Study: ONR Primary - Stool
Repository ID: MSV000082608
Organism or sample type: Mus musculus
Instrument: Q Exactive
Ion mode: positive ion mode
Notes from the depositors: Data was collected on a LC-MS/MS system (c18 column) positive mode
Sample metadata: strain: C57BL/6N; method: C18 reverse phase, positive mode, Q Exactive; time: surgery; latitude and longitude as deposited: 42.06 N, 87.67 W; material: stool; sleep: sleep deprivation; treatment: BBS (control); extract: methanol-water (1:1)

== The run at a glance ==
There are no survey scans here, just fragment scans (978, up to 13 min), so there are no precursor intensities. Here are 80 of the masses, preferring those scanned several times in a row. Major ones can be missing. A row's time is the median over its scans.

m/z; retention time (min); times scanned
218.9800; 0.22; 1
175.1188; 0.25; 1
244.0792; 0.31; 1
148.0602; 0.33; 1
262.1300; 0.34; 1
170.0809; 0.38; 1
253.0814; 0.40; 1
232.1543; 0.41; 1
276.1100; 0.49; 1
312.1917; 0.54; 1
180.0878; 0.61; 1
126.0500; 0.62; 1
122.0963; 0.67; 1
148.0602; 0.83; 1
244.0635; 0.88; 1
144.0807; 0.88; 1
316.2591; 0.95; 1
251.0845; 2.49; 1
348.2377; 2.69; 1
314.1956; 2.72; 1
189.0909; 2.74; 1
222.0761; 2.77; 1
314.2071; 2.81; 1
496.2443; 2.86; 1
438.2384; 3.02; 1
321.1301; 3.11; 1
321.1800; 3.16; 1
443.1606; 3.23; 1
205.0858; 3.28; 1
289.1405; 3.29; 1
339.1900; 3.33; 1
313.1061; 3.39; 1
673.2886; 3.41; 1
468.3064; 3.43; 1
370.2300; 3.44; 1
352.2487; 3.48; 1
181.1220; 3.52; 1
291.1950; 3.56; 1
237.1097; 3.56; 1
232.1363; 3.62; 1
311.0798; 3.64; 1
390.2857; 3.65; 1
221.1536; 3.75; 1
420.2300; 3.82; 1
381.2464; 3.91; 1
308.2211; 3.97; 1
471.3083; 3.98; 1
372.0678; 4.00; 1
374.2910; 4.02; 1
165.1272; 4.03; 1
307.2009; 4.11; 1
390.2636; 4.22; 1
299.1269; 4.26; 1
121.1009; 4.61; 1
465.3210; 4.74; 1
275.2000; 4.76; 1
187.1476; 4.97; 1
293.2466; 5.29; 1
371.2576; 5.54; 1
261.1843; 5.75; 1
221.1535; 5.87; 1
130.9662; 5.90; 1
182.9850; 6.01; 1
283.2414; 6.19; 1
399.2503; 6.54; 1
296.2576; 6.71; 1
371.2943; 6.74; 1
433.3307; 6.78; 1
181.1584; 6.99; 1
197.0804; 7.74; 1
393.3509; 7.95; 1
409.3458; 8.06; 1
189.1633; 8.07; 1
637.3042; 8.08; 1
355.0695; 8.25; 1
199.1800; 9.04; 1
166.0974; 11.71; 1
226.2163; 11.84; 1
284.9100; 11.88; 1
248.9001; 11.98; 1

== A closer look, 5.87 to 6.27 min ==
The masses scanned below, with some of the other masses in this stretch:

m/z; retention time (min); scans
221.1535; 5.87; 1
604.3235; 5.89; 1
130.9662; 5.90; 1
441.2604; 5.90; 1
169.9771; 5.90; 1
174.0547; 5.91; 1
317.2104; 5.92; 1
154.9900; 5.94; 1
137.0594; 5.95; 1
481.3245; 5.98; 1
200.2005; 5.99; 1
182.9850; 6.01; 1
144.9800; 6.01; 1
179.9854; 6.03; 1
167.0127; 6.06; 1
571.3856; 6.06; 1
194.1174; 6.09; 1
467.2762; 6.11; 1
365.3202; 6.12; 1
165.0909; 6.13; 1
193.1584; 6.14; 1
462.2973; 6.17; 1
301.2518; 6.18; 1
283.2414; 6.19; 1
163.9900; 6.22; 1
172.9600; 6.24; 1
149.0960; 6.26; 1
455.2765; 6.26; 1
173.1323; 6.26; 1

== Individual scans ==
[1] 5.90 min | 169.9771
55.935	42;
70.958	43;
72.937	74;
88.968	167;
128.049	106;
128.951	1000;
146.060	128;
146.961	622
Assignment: Reads as inorganic or metal-containing ion. Estimated probability 0.80.

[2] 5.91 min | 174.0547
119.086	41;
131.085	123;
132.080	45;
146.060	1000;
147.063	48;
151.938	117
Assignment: C10H8NO2+; most likely C10H7NO2 as [M+H]+. No structure assigned. Estimated probability 0.86.
Ranked candidates:
- (2-oxo-2,3-dihydro-1H-indol-3-yl)acetic acid, O=C(O)CC1C(O)=Nc2ccccc21 as [M+H-H2O]+: 18%
- N-Phenylmaleimide, O=C1C=CC(=O)N1c1ccccc1 as [M+H]+: 9%
- 2-quinolinecarboxylic acid, O=C(O)c1ccc2ccccc2n1 as [M+H]+: 4%
- not listed: 69%

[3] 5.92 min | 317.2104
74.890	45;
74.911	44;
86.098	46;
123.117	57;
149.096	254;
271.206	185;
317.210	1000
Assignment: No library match. No formula scored well. Neutral losses: CH2O2 to 271.206. Low-mass fragments fit 149.096 C10H13O+, 123.117 C9H15+.

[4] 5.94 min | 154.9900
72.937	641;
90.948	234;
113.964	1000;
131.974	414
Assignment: Reads as inorganic or metal-containing ion. Estimated probability 0.80.

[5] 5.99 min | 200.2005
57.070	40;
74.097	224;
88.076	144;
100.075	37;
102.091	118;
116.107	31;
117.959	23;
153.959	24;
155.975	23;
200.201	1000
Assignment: C12H26NO+; most likely C12H25NO as [M+H]+. No structure assigned. Estimated probability 0.96.
Ranked candidates for C12H25NO [M+H]+:
- N,N-diethyloctanamide, CCCCCCCC(=O)N(CC)CC: 23%
- Dodecanamide, CCCCCCCCCCCC(N)=O: 4%
- not listed: 73%

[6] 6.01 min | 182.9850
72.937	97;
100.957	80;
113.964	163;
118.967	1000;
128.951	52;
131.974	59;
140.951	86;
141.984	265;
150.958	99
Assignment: Reads as inorganic or metal-containing ion. Estimated probability 0.80.

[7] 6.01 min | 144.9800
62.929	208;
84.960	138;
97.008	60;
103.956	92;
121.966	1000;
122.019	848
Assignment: Reads as inorganic or metal-containing ion. Estimated probability 0.80.

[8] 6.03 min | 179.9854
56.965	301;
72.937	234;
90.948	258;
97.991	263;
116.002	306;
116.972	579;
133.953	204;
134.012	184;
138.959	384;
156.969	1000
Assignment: Likely iron adduct ion: FeC5H6N3O+. Estimated probability 0.94.

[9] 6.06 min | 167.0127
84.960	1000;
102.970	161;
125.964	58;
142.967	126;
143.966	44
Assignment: Reads as inorganic or metal-containing ion. Estimated probability 0.80.

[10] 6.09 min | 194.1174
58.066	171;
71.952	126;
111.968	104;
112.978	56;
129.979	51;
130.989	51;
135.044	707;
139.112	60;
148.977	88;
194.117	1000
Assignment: C11H16NO2+; most likely C11H16NO2 as [M]+. No structure assigned. Estimated probability 0.80.
Ranked candidates for C11H16NO2 [M]+:
- (4-carboxyphenyl)methyl-trimethylazanium, C[N+](C)(C)Cc1ccc(C(=O)O)cc1: 48%
- (3-carboxyphenyl)methyl-trimethylazanium, C[N+](C)(C)Cc1cccc(C(=O)O)c1: 3%
- not listed: 49%

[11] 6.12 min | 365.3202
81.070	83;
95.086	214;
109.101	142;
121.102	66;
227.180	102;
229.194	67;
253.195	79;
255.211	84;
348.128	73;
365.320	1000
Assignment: Best ion formula, uncertain: C27H41+. Estimated probability 0.56.
Ranked candidates:
- CCC1CCc2c1ccc1c2CCC2C1(C)CCC1C(C)(C)CCCC12C as [M+H]+: 6%
- CC(C)CC=CC(C)C1CCC2C3CC=C4CC(O)CCC4(C)C3C(O)CC12C as [M+H-2H2O]+: 5%
- CC(C)CC=CC(C)C1CCC2C3CC=C4CC(O)CCC4(CO)C3CCC12C as [M+H-2H2O]+: 4%
- not listed: 85%

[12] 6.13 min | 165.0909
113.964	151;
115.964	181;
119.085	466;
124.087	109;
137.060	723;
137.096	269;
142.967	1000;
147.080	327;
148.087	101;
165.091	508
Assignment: C10H13O2+; most likely C10H12O2 as [M+H]+. No structure assigned. Estimated probability 0.81.
Ranked candidates for C10H12O2 [M+H]+:
- Thymoquinone, CC1=CC(=O)C(C(C)C)=CC1=O: 26%
- 3-methyl-6-propan-2-ylcyclohexa-3,5-diene-1,2-dione, CC1=CC=C(C(C)C)C(=O)C1=O: 9%
- 2-methyl-6-propan-2-ylcyclohexa-2,5-diene-1,4-dione, CC1=CC(=O)C=C(C(C)C)C1=O: 7%
- 2-ethylidene-4-propan-2-ylcyclopent-4-ene-1,3-dione, CC=C1C(=O)C=C(C(C)C)C1=O: 5%
- 2,6-dimethyl-2,3-dihydro-1-benzofuran-4-ol, Cc1cc(O)c2c(c1)OC(C)C2: 4%
- not listed: 49%

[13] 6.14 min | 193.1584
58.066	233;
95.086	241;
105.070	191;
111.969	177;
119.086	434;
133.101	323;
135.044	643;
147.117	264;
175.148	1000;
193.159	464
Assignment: Peaks explained: 175.148 C13H19+, 147.117 C11H15+, 133.101 C10H13+, 119.086 C9H11+, 105.070 C8H9+, 95.086 C7H11+. C13H21O+; most likely C13H20O as [M+H]+. No structure assigned. Estimated probability 0.79.

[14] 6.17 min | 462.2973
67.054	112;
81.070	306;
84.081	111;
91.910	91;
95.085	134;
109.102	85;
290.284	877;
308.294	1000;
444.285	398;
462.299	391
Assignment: Peaks explained: 444.285 C23H43NO5P+, 308.294 C20H38NO+, 290.284 C20H36N+, 81.070 C6H9+. Probably LPE O-18:3, C23H44NO6P, as [M+H]+. Estimated probability 0.81.

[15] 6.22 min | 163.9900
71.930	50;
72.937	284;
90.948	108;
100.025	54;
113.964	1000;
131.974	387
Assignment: Reads as inorganic or metal-containing ion. Estimated probability 0.80.

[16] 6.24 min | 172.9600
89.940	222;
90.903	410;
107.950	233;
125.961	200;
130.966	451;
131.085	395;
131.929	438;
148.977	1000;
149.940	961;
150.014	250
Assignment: Reads as inorganic or metal-containing ion. Estimated probability 0.80.

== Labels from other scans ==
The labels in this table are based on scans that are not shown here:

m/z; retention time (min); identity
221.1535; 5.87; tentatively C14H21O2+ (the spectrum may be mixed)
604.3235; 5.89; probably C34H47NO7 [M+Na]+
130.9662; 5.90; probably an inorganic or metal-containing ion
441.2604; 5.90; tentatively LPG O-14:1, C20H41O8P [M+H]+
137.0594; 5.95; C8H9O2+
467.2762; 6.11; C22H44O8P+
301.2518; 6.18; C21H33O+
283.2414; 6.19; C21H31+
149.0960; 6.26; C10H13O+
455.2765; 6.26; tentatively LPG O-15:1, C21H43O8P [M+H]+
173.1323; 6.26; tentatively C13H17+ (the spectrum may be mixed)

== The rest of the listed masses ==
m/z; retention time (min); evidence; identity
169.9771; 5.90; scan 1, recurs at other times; probably an inorganic or metal-containing ion (perhaps background, or a peak's tail)
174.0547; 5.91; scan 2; probably C10H7NO2 [M+H]+
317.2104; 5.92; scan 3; unlabelled
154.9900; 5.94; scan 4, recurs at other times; probably an inorganic or metal-containing ion (perhaps background, or a peak's tail)
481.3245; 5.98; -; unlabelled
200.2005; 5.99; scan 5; probably C12H25NO [M+H]+
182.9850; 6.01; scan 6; probably an inorganic or metal-containing ion
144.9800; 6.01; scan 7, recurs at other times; probably an inorganic or metal-containing ion (perhaps background, or a peak's tail)
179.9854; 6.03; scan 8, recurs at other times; probably an iron adduct ion (perhaps background, or a peak's tail)
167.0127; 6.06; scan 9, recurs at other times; probably an inorganic or metal-containing ion (perhaps background, or a peak's tail)
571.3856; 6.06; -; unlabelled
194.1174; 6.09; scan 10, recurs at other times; probably C11H16NO2 [M]+ (perhaps background, or a peak's tail)
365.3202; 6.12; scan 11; tentatively C27H41+
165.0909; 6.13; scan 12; probably C10H12O2 [M+H]+
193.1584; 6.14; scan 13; probably C13H20O [M+H]+
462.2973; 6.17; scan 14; likely LPE O-18:3, C23H44NO6P [M+H]+
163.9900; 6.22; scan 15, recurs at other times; probably an inorganic or metal-containing ion (perhaps background, or a peak's tail)
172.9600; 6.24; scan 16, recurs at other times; probably an inorganic or metal-containing ion (perhaps background, or a peak's tail)